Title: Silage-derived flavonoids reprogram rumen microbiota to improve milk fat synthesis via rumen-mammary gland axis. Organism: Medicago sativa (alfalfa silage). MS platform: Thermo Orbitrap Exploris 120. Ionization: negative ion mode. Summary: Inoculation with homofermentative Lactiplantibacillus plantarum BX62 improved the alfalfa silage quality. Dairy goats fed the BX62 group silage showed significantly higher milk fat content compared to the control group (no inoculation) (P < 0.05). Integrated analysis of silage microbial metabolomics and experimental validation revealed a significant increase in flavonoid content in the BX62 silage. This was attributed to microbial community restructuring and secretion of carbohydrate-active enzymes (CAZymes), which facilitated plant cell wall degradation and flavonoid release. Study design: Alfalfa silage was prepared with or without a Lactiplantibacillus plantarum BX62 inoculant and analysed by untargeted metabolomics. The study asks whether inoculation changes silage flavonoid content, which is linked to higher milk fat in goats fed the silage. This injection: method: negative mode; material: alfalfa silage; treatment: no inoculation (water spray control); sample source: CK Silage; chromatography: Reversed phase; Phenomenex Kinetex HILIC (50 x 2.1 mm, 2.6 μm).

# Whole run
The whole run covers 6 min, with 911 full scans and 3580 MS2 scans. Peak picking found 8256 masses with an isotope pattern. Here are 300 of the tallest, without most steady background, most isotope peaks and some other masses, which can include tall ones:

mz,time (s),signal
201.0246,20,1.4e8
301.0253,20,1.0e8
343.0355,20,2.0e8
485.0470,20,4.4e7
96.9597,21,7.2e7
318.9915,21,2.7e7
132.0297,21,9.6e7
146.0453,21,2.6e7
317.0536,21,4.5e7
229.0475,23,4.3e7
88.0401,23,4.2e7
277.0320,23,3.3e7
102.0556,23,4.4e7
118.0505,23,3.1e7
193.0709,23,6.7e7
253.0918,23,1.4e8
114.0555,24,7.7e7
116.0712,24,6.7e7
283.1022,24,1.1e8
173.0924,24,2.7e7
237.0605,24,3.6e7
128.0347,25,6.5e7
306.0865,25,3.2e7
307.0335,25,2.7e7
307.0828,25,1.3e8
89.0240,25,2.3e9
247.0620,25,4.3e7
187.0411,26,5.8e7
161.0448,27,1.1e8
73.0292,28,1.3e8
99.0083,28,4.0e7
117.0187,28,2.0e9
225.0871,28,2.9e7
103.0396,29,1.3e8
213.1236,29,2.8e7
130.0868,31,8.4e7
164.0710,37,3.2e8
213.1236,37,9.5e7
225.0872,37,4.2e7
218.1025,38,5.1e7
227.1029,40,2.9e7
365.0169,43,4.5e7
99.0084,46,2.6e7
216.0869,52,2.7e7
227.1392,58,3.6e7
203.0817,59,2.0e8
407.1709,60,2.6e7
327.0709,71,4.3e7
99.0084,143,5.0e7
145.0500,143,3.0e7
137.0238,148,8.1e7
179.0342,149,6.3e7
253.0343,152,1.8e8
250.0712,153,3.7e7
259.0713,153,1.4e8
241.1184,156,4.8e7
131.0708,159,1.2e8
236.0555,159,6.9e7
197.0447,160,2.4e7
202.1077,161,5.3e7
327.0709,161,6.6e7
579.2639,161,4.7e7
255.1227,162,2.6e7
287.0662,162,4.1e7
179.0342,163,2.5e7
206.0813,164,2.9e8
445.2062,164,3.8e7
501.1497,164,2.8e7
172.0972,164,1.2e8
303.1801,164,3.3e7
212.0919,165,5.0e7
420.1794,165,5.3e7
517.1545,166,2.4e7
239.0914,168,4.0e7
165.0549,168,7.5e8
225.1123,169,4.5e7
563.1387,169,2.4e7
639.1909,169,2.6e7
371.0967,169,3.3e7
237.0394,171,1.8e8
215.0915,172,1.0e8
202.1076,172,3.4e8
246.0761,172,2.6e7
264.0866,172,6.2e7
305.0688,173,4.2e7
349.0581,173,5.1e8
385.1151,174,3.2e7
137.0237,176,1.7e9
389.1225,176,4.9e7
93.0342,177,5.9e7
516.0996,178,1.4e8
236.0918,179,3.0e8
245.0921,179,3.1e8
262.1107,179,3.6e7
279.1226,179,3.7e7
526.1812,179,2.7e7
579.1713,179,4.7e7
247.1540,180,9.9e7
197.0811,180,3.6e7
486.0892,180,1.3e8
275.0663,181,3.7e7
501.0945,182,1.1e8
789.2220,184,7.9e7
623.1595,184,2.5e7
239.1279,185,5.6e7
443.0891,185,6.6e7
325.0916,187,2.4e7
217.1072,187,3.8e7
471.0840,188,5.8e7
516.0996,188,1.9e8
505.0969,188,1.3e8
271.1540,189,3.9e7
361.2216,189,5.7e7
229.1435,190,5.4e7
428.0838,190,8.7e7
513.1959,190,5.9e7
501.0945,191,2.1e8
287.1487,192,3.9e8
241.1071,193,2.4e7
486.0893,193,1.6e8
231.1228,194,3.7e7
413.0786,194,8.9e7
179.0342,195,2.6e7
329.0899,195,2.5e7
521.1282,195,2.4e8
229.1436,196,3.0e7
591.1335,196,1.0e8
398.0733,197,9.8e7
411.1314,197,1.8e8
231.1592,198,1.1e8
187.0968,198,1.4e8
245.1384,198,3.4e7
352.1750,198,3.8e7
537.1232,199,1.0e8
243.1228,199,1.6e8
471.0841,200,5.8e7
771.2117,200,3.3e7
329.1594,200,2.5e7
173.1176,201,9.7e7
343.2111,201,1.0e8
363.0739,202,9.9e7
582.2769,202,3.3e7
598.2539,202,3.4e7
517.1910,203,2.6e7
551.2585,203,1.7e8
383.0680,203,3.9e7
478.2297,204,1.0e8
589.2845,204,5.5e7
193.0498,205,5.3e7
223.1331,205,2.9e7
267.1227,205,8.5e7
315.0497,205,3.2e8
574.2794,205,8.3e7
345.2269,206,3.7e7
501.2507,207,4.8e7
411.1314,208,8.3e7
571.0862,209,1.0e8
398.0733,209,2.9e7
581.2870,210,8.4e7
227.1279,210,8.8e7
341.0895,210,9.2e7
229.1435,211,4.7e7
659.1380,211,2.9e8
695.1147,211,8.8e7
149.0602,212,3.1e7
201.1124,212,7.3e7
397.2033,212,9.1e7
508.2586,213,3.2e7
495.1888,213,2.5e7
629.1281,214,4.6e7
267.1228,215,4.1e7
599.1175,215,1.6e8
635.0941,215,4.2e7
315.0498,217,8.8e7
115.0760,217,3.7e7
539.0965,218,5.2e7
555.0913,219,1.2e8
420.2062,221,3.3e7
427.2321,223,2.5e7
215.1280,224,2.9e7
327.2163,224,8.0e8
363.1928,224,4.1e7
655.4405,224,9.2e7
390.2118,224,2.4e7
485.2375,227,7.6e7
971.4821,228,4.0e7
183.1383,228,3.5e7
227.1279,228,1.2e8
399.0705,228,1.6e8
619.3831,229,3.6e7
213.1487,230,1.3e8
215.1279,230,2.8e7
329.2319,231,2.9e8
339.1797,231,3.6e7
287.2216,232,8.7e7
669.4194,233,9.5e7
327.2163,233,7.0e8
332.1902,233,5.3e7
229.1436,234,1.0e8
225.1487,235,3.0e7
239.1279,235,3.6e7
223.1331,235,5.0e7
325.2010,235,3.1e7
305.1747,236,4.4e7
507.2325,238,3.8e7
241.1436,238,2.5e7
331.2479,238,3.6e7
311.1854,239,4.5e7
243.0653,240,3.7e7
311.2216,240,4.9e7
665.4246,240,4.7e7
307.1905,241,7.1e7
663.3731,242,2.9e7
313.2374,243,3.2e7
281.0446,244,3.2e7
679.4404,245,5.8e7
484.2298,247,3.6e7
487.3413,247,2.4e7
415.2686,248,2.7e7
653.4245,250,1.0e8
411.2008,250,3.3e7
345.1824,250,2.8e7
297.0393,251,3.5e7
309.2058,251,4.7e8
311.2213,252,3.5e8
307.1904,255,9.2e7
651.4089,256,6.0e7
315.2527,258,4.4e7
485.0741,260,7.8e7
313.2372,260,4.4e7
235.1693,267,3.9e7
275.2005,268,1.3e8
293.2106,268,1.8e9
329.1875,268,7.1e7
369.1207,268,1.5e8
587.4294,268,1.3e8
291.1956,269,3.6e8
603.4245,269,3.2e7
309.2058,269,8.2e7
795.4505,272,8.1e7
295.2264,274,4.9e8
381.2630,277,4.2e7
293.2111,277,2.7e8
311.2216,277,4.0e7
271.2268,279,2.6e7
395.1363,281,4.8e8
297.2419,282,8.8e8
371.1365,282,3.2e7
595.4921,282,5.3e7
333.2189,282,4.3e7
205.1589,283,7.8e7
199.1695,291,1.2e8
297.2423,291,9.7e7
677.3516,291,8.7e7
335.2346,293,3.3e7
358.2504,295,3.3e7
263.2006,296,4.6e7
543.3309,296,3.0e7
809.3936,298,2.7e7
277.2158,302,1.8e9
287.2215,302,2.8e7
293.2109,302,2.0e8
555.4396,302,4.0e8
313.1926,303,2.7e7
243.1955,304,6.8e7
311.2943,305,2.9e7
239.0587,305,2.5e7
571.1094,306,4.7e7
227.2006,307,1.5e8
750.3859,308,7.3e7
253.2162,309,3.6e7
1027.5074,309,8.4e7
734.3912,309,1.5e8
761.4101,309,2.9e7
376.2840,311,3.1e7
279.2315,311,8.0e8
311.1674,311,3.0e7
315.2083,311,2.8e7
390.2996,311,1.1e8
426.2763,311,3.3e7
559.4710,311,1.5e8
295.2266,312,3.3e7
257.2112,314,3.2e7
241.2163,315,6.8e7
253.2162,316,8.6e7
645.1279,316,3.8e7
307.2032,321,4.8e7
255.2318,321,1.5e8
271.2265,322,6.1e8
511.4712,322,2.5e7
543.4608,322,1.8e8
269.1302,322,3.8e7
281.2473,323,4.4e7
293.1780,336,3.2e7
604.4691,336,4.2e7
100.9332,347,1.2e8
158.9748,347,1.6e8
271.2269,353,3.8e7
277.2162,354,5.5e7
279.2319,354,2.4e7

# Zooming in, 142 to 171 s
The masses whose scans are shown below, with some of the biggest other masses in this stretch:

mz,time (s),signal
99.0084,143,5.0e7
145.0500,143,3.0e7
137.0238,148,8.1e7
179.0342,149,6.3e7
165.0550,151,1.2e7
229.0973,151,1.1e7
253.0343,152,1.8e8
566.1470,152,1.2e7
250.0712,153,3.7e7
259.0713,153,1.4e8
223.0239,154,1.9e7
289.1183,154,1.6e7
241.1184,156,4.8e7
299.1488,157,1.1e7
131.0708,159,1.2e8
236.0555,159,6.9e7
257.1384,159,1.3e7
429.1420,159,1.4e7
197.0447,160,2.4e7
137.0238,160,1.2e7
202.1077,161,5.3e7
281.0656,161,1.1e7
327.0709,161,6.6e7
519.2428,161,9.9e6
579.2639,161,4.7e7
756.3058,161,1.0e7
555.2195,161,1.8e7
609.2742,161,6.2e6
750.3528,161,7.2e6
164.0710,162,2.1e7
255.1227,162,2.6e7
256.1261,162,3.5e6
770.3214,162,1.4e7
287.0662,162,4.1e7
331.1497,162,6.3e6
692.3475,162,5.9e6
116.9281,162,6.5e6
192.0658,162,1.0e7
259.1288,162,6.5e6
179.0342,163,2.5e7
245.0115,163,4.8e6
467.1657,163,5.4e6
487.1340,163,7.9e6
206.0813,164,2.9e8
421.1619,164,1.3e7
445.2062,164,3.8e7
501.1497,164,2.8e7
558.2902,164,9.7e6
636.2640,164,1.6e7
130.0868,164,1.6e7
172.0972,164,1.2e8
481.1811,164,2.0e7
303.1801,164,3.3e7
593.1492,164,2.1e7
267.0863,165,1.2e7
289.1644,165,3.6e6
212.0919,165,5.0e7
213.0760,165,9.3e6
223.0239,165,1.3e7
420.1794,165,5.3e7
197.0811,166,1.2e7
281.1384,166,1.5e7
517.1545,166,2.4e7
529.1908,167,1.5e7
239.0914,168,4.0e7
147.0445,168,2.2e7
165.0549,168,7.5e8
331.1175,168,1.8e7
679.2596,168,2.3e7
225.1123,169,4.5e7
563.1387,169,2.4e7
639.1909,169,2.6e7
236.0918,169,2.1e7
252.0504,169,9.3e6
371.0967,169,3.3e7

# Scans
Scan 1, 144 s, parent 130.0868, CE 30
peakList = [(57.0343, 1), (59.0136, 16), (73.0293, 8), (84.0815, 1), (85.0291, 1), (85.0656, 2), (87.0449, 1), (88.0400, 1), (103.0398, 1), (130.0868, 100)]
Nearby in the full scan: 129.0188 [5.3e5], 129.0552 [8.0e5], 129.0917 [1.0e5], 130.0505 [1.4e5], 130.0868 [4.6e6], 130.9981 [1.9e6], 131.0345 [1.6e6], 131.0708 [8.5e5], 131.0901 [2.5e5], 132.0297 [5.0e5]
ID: The ion is C6H12NO2-. (p = 1.00).
Peak assignments: 59.0136: C2H3O2- loss of C4H9N; 73.0293: C3H5O2- loss of C3H7N; 85.0291: C4H5O2- loss of C2H7N; 85.0656: C5H9O- loss of CH3NO; 87.0449: C4H7O2- loss of C2H5N; 88.0400: C3H6NO2- loss of C3H6; 130.0868: C6H12NO2- (precursor)

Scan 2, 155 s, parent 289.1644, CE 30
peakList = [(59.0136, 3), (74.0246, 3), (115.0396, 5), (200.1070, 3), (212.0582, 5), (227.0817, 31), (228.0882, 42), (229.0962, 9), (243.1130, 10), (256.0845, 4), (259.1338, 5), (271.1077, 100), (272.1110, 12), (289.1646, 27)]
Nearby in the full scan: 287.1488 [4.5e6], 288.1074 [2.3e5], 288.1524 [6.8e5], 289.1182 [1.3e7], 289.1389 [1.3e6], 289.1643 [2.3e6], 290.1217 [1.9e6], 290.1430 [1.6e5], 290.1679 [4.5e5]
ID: The ion is C14H25O6-. A better scan would help confirm this. Some main peaks are unassigned, so the spectrum may be mixed. The spectrum may be mixed.

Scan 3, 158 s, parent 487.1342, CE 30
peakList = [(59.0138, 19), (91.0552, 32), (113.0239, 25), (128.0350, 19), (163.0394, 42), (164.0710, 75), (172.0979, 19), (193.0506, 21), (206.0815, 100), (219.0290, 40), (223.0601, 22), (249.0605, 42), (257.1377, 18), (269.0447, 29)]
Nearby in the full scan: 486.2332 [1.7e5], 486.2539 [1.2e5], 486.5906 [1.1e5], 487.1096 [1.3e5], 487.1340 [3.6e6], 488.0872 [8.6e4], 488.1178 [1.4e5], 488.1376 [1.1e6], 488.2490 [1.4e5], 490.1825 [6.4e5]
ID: Small ions: 128.0350 C5H6NO3-, 113.0239 C5H5O3-, 91.0552 C7H7-, 59.0138 C2H3O2-. Possible markers: 113.0239 (hexuronic acid or hexose fragment).

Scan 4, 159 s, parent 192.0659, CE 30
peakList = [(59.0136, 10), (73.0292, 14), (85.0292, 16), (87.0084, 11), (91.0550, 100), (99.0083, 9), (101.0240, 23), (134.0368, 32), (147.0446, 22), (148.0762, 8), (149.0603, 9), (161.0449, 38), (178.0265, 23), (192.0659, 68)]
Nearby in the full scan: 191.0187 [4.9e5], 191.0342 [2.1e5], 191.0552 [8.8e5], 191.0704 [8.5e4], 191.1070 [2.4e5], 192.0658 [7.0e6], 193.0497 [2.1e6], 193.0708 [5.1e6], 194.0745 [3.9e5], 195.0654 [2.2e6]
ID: Mass differences fit CH3NO to 147.0446. Small ions: 99.0083 C4H3O3-, 91.0550 C7H7-, 87.0084 C3H3O3-, 85.0292 C4H5O2-, 73.0292 C3H5O2-, 59.0136 C2H3O2-.

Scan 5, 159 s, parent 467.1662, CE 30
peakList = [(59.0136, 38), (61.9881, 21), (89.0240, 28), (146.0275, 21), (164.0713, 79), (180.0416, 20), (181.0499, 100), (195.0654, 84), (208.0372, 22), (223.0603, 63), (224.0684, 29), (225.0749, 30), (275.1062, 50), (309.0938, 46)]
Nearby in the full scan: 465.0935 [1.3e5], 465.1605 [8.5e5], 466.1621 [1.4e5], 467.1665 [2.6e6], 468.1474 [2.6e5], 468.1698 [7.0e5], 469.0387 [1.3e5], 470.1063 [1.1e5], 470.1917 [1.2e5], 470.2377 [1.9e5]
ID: Small ions: 89.0240 C3H5O3-, 59.0136 C2H3O2-. Possible markers: 89.0240 (lactate). Ranked ion formulas (unconfirmed): C22H31N2O5S2-, score 0.14.

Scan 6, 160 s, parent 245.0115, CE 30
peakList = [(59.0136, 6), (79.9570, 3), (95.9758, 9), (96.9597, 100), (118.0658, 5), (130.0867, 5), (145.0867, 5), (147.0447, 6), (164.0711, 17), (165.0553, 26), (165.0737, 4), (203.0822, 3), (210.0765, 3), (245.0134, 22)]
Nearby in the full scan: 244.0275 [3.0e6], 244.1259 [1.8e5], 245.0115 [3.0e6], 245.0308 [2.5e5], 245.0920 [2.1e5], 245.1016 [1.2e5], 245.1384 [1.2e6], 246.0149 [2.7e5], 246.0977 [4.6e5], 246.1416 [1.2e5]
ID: Ion C9H9O6S-, likely [M-H]- of C9H10O6S; structure open. (p = 0.99).
Peak assignments: 59.0136: C2H3O2-; 96.9597: HO4S-; 147.0447: C9H7O2- loss of H2O4S; 165.0553: C9H9O3- loss of SO3; 245.0134: C9H9O6S- (precursor)

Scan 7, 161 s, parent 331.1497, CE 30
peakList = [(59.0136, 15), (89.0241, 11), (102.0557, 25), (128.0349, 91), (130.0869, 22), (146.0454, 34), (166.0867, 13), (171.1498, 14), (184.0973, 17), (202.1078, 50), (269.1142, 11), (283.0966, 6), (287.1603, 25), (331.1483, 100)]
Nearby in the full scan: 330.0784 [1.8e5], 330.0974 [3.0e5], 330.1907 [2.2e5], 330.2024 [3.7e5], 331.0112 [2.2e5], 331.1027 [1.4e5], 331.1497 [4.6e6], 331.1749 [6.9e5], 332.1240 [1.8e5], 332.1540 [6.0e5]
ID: The ion is C14H23N2O7-. (p = 1.00).
Peak assignments: 59.0136: C2H3O2-; 89.0241: C3H5O3-; 102.0557: C4H8NO2-; 128.0349: C5H6NO3-; 130.0869: C6H12NO2-; 146.0454: C5H8NO4-; 166.0867: C9H12NO2-; 171.1498: C9H19N2O-; 184.0973: C9H14NO3-; 202.1078: C9H16NO4-; 269.1142: C12H17N2O5- loss of C2H6O2; 287.1603: C13H23N2O5- loss of CO2; 331.1483: C14H23N2O7- (precursor)

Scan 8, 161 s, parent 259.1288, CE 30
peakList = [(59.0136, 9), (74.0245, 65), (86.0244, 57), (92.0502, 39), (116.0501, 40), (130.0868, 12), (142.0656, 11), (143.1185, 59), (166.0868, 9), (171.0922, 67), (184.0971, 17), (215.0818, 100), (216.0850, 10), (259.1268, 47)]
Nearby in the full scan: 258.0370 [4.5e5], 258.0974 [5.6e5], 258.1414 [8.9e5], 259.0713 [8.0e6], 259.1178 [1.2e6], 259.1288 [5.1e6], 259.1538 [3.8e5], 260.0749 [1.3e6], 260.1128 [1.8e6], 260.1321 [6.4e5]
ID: Ion C11H19N2O5-, likely [M-H]- of C11H20N2O5; structure open. (p = 0.98) Likely class: Carboxylic acids and derivatives. The spectrum may be mixed.
Peak assignments: 59.0136: C2H3O2-; 74.0245: C2H4NO2-; 86.0244: C3H4NO2-; 92.0502: C6H6N-; 116.0501: C8H6N-; 130.0868: C6H12NO2-; 142.0656: C10H8N-; 143.1185: C7H15N2O-; 166.0868: C9H12NO2- loss of C2H7NO3; 184.0971: C9H14NO3- loss of C2H5NO2; 259.1268: C11H19N2O5- (precursor)

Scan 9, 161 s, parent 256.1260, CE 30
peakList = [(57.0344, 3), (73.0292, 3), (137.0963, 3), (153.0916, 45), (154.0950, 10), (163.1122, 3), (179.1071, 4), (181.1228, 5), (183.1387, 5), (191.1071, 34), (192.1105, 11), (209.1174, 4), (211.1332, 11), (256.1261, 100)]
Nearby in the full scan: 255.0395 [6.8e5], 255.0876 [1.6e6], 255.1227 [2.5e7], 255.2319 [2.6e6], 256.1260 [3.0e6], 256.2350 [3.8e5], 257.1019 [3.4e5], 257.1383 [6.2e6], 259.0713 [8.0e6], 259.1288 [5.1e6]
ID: Ion C13H19O5-, likely [M-H]- of C13H20O5; structure open. The selected precursor is its M+1 isotope peak. (p = 0.83)

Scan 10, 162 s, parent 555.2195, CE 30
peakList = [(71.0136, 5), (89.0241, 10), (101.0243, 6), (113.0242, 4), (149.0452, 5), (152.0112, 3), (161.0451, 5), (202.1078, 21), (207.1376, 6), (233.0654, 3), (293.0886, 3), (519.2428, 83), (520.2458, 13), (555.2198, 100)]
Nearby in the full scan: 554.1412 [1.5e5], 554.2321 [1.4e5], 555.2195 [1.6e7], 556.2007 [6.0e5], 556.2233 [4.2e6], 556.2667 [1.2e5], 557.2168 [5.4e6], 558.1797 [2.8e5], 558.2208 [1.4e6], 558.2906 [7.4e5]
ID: Ion C24H40ClO12-, likely [M+Cl]- of C24H40O12; structure open. Another ion of the same compound would help confirm this. (p = 0.93).
Peak assignments: 71.0136: C3H3O2-; 89.0241: C3H5O3-; 101.0243: C4H5O3-; 113.0242: C5H5O3-; 149.0452: C5H9O5-; 161.0451: C6H9O5-; 207.1376: C13H19O2-; 519.2428: C24H39O12- loss of HCl; 555.2198: C24H40ClO12- (precursor)

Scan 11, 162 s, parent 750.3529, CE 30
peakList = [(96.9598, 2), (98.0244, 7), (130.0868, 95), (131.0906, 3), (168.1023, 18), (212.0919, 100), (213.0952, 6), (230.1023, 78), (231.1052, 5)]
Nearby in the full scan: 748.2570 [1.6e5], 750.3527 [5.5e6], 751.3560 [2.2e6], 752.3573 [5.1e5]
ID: Small ions: 130.0868 C6H12NO2-, 98.0244 C4H4NO2-.

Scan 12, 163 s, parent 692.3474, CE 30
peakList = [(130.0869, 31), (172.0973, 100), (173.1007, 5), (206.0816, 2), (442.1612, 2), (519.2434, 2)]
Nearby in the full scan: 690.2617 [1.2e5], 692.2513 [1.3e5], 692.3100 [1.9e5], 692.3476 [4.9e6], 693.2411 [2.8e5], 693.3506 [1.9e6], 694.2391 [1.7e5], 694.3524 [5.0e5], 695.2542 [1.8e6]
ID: Level 4: C32H54NO15-.
Peak assignments: 130.0869: C6H12NO2-; 172.0973: C8H14NO3-

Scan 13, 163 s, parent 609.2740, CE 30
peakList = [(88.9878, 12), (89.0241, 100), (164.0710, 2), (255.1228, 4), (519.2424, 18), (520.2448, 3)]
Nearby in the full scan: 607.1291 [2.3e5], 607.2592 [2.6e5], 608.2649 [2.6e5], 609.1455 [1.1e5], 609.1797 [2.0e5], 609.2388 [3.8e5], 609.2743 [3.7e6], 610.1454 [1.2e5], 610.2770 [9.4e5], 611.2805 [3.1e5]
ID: The ion is C27H45O15-. (p = 0.95).
Peak assignments: 88.9878: C2HO4-; 89.0241: C3H5O3-; 255.1228: C13H19O5-; 519.2424: C24H39O12- loss of C3H6O3

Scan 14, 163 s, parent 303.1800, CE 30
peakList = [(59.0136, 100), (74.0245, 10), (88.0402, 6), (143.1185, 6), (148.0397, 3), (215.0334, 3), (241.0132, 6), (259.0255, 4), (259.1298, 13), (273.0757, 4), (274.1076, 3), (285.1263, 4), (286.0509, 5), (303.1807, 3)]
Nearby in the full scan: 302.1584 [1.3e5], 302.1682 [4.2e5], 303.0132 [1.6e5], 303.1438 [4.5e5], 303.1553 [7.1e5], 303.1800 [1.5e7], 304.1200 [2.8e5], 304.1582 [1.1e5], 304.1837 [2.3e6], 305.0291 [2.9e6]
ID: Best ion formula, uncertain: C15H27O6-. (p = 0.63).
Peak assignments: 59.0136: C2H3O2-; 303.1807: C15H27O6- (precursor)

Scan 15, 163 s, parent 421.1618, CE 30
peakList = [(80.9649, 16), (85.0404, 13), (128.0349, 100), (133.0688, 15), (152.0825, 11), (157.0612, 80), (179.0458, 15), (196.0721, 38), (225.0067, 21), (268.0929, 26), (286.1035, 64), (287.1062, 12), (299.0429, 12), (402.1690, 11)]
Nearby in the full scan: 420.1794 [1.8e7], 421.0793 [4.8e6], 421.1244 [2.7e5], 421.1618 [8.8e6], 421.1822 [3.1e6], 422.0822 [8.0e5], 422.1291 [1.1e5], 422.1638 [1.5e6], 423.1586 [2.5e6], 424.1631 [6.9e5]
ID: Small ions: 157.0612 C6H9N2O3-, 152.0825 C7H10N3O-, 128.0349 C5H6NO3-, 85.0404 C3H5N2O-.

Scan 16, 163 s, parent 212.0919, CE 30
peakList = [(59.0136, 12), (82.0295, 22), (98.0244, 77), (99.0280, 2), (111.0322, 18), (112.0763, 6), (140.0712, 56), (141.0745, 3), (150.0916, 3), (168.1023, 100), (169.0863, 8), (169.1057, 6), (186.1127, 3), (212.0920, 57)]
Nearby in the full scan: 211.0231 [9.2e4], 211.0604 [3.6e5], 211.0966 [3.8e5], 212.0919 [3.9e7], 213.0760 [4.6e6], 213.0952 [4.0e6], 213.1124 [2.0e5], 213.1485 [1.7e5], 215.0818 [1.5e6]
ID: The ion is C10H14NO4-. (p = 1.00). Likely class: Carboxylic acids and derivatives.
Peak assignments: 59.0136: C2H3O2-; 82.0295: C4H4NO-; 98.0244: C4H4NO2-; 111.0322: C5H5NO2-•; 112.0763: C6H10NO-; 140.0712: C7H10NO2- loss of C3H4O2; 168.1023: C9H14NO2- loss of CO2; 169.0863: C9H13O3- loss of HNCO; 212.0920: C10H14NO4- (precursor)

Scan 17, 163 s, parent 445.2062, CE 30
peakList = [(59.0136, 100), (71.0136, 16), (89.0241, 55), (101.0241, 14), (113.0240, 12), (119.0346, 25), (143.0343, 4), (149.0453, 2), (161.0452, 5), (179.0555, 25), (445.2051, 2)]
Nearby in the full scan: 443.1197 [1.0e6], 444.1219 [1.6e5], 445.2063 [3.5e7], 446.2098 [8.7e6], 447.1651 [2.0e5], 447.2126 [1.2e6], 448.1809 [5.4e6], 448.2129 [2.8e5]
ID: Ion C21H33O10-, likely [M-H]- of C21H34O10; structure open. (p = 0.73). Likely class: Prenol lipids.
Ranked candidates: CC(C=CC1(O)C(C)(C)CC(OC2OC(CO)C(O)C(O)C2O)CC1(C)O)=CC(=O)O as [M-H]- 0.05; CC(=O)C=CC=C1C(C)(C)CC(OC2OC(CO)C(O)C(O)C2O)CC1(C)O as [M+HCOO]- 0.04; CC(=CCC(COC1OC(CO)C(O)C(O)C1O)C(C)C(=O)O)CC1CC(C)C(=O)O1 as [M-H]- 0.03; other 0.88
Peak assignments: 59.0136: C2H3O2-; 71.0136: C3H3O2-; 89.0241: C3H5O3-; 101.0241: C4H5O3-; 113.0240: C5H5O3-; 119.0346: C4H7O4-; 161.0452: C6H9O5-; 179.0555: C6H11O6-; 445.2051: C21H33O10- (precursor)

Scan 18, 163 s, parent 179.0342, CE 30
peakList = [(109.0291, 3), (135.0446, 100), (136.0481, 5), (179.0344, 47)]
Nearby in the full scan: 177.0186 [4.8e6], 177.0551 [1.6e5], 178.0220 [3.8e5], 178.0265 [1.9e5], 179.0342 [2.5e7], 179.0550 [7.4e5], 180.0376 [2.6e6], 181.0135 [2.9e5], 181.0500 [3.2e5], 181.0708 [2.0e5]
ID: The ion is C9H7O4-. (p = 1.00). Likely class: Cinnamic acids and derivatives. Possibly formed in the source.
Peak assignments: 135.0446: C8H7O2- loss of CO2; 179.0344: C9H7O4- (precursor)

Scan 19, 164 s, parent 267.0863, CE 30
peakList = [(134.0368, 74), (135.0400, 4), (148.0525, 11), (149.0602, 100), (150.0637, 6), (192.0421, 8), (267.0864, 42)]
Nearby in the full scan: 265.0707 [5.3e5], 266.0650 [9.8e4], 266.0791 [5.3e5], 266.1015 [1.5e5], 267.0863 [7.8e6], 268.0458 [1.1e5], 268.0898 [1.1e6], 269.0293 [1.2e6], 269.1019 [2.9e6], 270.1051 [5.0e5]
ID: [M-H]- of C13H16O6; best candidate, uncertain: COc1cc(C=CC(=O)O)ccc1OCC(O)CO. (p = 0.68). Likely class: Cinnamic acids and derivatives.
Ranked candidates for C13H16O6 [M-H]-: COc1cc(C=CC(=O)O)ccc1OCC(O)CO 0.68; 1-feruloyl-glycerol, COc1cc(C=CC(=O)OCC(O)CO)ccc1O 0.03; other 0.29
Peak assignments: 134.0368: C8H6O2-•; 148.0525: C9H8O2-•; 149.0602: C9H9O2-; 267.0864: C13H15O6- (precursor)

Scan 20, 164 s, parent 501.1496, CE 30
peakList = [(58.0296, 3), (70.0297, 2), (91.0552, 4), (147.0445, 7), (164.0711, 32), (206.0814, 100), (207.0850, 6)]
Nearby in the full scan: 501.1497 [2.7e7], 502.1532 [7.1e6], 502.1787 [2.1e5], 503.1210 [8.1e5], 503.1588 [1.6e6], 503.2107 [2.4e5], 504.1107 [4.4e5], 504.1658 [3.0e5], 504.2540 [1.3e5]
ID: The ion is C24H25N2O10-. (p = 0.98).
Peak assignments: 147.0445: C9H7O2-; 164.0711: C9H10NO2-; 206.0814: C11H12NO3-

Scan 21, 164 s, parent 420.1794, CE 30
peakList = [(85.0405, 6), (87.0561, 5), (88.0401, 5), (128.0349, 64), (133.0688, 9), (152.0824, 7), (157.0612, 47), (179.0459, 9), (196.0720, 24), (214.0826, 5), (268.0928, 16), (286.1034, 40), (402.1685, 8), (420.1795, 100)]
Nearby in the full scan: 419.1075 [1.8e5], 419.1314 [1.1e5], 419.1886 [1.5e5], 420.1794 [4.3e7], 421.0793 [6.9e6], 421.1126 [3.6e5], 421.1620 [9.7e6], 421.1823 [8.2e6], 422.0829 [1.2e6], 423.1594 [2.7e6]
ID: Ion C17H30N3O7S-, likely [M-H]- of C17H31N3O7S; structure open. (p = 0.85).
Peak assignments: 85.0405: C3H5N2O-; 87.0561: C3H7N2O-; 88.0401: C3H6NO2-; 128.0349: C5H6NO3-; 133.0688: C6H13OS-; 152.0824: C7H10N3O-; 157.0612: C6H9N2O3-; 179.0459: C8H7N2O3-; 196.0720: C8H10N3O3-; 214.0826: C8H12N3O4-; 268.0928: C11H14N3O5-; 286.1034: C11H16N3O6-; 402.1685: C17H28N3O6S- loss of H2O; 420.1795: C17H30N3O7S- (precursor)

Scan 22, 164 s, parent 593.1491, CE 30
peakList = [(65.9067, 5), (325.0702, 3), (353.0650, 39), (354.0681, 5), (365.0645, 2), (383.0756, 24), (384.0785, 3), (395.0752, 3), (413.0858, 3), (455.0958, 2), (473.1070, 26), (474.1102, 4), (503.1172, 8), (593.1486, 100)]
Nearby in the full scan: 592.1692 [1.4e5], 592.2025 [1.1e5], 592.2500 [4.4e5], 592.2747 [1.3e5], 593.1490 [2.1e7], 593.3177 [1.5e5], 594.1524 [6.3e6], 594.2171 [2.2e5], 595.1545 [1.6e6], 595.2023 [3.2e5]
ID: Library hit: Vicenin 2; C27H30O15; [M-H]-; O=c1cc(-c2ccc(O)cc2)oc2c(C3OC(CO)C(O)C(O)C3O)c(O)c(C3OC(CO)C(O)C(O)C3O)c(O)c12. Class: Flavonoids.
Peak assignments: 325.0702: C18H13O6-; 353.0650: C19H13O7-; 365.0645: C20H13O7-; 383.0756: C20H15O8-; 395.0752: C21H15O8-; 413.0858: C21H17O9-; 455.0958: C23H19O10-; 473.1070: C23H21O11-; 503.1172: C24H23O12- loss of C3H6O3; 593.1486: C27H29O15- (precursor)

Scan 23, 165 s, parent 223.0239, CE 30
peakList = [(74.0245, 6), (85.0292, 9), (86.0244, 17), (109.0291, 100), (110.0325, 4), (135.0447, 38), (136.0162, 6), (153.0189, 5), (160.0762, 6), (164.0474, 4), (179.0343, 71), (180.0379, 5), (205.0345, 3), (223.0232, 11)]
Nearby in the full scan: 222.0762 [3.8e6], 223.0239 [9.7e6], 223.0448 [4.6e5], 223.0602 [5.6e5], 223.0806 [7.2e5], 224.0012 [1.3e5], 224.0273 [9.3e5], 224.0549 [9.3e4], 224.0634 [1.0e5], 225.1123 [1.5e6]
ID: The ion is C10H7O6-. (p = 1.00).
Peak assignments: 109.0291: C6H5O2-; 135.0447: C8H7O2- loss of C2O4; 153.0189: C7H5O4- loss of C3H2O2; 179.0343: C9H7O4- loss of CO2; 223.0232: C10H7O6- (precursor)

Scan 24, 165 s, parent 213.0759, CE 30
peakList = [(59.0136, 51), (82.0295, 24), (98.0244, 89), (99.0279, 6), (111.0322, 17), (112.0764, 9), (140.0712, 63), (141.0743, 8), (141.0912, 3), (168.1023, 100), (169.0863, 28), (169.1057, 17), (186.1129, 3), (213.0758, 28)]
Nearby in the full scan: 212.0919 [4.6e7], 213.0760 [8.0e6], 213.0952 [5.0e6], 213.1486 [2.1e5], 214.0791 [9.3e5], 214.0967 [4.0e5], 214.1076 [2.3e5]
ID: Best ion formula, uncertain: C10H13O5-. Some main peaks are unassigned, so the spectrum may be mixed.

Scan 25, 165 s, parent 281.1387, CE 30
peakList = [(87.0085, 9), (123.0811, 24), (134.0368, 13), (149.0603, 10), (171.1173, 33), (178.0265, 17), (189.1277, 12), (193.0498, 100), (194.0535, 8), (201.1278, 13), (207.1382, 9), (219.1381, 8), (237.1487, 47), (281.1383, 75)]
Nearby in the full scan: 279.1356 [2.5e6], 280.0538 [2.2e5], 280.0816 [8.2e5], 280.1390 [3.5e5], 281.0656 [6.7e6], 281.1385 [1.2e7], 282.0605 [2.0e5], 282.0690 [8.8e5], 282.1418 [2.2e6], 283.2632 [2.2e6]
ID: Ion C15H21O5-, likely [M-H]- of C15H22O5; structure open. (p = 0.99).
Ranked candidates for C15H22O5 [M-H]-: CC(C=CC1(O)C2(C)COC1(C)CC(O)C2)=CC(=O)O 0.48; other 0.52
Peak assignments: 87.0085: C3H3O3-; 123.0811: C8H11O-; 134.0368: C8H6O2-•; 149.0603: C9H9O2-; 171.1173: C13H15-; 178.0265: C9H6O4-•; 189.1277: C13H17O- loss of C2H4O4; 193.0498: C10H9O4- loss of C5H12O; 201.1278: C14H17O- loss of CH4O4; 207.1382: C13H19O2- loss of C2H2O3; 219.1381: C14H19O2- loss of CH2O3; 237.1487: C14H21O3- loss of CO2; 281.1383: C15H21O5- (precursor)

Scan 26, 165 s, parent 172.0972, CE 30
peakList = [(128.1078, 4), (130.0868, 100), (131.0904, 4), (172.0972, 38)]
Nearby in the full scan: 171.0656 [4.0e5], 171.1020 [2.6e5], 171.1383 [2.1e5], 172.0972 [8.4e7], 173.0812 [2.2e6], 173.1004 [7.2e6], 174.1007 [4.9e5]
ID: [M-H]- of C8H15NO3; a weak lead is N-acetyl-l-leucine, CC(=O)NC(CC(C)C)C(=O)O or something close to it. (p = 0.52). Likely class: Carboxylic acids and derivatives.
Peak assignments: 130.0868: C6H12NO2- loss of C2H2O; 172.0972: C8H14NO3- (precursor)

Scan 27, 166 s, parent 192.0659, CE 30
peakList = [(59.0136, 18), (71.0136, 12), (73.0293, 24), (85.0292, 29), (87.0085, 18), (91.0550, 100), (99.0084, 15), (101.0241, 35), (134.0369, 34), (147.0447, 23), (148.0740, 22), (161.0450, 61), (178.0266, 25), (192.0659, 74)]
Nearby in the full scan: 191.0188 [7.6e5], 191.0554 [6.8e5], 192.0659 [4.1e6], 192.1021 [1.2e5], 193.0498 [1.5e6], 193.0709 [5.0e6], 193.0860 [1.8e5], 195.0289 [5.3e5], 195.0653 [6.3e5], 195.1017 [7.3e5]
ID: Mass differences fit CH3NO to 147.0447. Small ions: 99.0084 C4H3O3-, 91.0550 C7H7-, 87.0085 C3H3O3-, 85.0292 C4H5O2-, 73.0293 C3H5O2-, 71.0136 C3H3O2-, 59.0136 C2H3O2-.

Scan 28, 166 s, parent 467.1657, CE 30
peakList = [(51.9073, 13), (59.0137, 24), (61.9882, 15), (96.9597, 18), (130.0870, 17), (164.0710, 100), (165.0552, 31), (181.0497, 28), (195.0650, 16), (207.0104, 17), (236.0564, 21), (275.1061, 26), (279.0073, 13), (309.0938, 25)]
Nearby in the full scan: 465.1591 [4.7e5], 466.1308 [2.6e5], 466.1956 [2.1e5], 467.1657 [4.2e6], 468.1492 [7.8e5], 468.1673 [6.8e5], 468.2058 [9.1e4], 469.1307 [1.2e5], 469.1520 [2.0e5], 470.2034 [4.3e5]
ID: Small ions: 130.0870 C6H12NO2-, 59.0137 C2H3O2-. Ranked ion formulas (unconfirmed): C22H31N2O5S2-, score 0.11.

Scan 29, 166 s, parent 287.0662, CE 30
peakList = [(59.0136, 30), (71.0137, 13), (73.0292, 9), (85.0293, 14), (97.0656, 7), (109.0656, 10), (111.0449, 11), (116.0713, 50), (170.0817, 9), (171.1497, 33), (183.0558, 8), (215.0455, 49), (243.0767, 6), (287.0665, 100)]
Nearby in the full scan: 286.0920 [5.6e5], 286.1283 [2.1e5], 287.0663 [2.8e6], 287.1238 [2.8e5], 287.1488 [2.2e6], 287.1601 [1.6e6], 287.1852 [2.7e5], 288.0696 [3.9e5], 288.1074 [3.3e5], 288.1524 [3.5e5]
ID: Best ion formula, uncertain: C14H11N2O5-. A better scan would help confirm this. (p = 0.76) The spectrum may be mixed.
Peak assignments: 59.0136: C2H3O2-; 71.0137: C3H3O2-; 73.0292: C3H5O2-; 85.0293: C4H5O2-; 111.0449: C6H7O2-; 183.0558: C11H7N2O-; 215.0455: C11H7N2O3- loss of C3H4O2; 243.0767: C13H11N2O3- loss of CO2; 287.0665: C14H11N2O5- (precursor)

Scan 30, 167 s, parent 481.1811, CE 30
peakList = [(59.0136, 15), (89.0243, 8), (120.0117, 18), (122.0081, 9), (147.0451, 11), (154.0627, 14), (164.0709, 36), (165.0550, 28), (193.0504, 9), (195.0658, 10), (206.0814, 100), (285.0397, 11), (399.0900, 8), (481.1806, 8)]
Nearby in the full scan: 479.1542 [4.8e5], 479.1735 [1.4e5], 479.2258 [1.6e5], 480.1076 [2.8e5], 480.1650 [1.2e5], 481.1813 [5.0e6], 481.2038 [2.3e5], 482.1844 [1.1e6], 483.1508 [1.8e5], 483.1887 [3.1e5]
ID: Elutes with scan 17, and together they fit one molecule, C21H34O10, as [M-H]- there and [M+Cl]- here. The ion is then C21H34ClO10-.

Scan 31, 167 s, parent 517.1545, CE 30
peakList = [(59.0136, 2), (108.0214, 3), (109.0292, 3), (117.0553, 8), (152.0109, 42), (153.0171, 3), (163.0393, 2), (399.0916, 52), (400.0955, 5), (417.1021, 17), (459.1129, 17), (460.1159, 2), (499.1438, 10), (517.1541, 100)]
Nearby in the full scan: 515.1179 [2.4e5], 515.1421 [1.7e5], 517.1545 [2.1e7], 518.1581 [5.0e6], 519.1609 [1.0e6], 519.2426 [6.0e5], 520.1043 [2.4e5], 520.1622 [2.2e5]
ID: Ion C22H29O14-, likely [M-H]- of C22H30O14; structure open. (p = 0.99). Likely class: Organooxygen compounds.
Ranked candidates for C22H30O14 [M-H]-: CC(C)(O)CC(=O)OCC1(O)COC(OC2C(Oc3ccc(O)c(C(=O)O)c3)OCC(O)C2O)C1O (in silico) 0.21; other 0.79
Peak assignments: 59.0136: C2H3O2-; 109.0292: C6H5O2-; 117.0553: C5H9O3-; 152.0109: C7H4O4-•; 399.0916: C17H19O11-; 417.1021: C17H21O12-; 459.1129: C19H23O13- loss of C3H6O; 499.1438: C22H27O13- loss of H2O; 517.1541: C22H29O14- (precursor)

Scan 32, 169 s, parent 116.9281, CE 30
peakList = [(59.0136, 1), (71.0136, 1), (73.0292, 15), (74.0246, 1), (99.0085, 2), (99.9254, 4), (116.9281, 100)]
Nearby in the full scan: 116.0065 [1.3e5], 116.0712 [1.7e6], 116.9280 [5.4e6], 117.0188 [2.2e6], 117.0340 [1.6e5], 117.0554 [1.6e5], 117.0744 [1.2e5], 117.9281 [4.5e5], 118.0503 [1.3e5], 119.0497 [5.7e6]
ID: Unknown.

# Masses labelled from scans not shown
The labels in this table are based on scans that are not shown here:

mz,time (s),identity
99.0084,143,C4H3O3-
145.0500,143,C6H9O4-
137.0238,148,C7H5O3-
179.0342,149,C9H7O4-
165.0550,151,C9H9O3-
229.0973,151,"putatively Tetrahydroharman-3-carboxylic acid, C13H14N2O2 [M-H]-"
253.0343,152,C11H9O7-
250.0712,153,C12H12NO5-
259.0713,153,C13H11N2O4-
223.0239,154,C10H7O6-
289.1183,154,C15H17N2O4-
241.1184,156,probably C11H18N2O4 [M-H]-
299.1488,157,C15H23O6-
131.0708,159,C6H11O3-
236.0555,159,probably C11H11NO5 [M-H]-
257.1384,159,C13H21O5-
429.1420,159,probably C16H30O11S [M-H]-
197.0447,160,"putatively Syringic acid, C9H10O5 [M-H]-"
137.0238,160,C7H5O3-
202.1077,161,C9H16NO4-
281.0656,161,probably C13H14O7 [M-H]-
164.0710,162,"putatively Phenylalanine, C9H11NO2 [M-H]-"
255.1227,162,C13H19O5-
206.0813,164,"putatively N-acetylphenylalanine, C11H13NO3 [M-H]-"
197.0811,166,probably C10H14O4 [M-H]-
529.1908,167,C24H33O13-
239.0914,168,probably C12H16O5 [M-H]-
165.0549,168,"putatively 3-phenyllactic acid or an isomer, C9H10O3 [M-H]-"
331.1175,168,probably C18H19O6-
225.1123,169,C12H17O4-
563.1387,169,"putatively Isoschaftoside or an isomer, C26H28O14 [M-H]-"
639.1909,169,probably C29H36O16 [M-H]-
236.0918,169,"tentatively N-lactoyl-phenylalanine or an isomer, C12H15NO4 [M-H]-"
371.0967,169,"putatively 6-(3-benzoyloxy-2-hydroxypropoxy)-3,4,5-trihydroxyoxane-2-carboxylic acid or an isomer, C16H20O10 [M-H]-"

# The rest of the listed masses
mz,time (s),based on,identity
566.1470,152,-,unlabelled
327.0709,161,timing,probably [M+HCOO]- of the molecule that gives 281.0656 (C13H14O7)
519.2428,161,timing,probably [M-H]- of the molecule that gives 555.2195 (C24H40O12)
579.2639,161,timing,probably [M+CH3COO]- of the molecule that gives 555.2195 (C24H40O12)
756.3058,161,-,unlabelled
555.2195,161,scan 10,probably C24H40O12 [M+Cl]-
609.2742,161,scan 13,C27H45O15-
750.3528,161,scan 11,unlabelled
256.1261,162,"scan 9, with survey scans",probably an isotope peak of 255.1227
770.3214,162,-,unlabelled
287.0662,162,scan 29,tentatively C14H11N2O5- (the spectrum may be mixed)
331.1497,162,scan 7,C14H23N2O7-
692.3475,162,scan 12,C32H54NO15-
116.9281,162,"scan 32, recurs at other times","unlabelled (perhaps background, or a peak's tail)"
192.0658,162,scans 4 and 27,unlabelled
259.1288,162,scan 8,probably C11H20N2O5 [M-H]- (the spectrum may be mixed)
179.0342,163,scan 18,C9H7O4-
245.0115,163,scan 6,probably C9H10O6S [M-H]-
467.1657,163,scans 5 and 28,unlabelled
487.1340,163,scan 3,unlabelled
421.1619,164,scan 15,unlabelled
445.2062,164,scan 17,probably C21H34O10 [M-H]-
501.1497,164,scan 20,C24H25N2O10-
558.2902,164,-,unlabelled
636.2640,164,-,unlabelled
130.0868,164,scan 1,C6H12NO2-
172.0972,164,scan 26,"tentatively N-acetyl-l-leucine or an isomer, C8H15NO3 [M-H]-"
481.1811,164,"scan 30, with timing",probably [M+Cl]- of the molecule that gives 445.2062 (C21H34O10)
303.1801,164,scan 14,tentatively C15H27O6-
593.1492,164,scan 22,"putatively Vicenin 2, C27H30O15 [M-H]-"
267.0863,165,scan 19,"tentatively COc1cc(C=CC(=O)O)ccc1OCC(O)CO, C13H16O6 [M-H]-"
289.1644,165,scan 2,probably C14H25O6- (the spectrum may be mixed)
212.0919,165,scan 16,C10H14NO4-
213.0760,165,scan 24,tentatively C10H13O5- (the spectrum may be mixed)
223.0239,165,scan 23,C10H7O6-
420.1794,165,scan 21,probably C17H31N3O7S [M-H]-
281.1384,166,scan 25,probably C15H22O5 [M-H]-
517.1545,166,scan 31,probably C22H30O14 [M-H]-
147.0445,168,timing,probably [M-H-H2O]- of the molecule that gives 165.0549 (putatively 3-phenyllactic acid or an isomer)
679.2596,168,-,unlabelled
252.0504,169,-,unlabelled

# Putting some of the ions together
- At 161 s, 2 masses probably come from one molecule, C13H14O7: 281.0656 [M-H]- and 327.0709 [M+HCOO]-.
- At 161 s, 3 masses probably come from one molecule, C24H40O12: 555.2195 [M+Cl]-, 519.2428 [M-H]- and 579.2639 [M+CH3COO]-.
- At 164 s, 2 masses probably come from one molecule, C21H34O10: 445.2062 [M-H]- and 481.1811 [M+Cl]-.
- At 168 s, 2 masses probably come from one molecule, putatively 3-phenyllactic acid or an isomer (C9H10O3): 165.0549 [M-H]- and 147.0445 [M-H-H2O]-.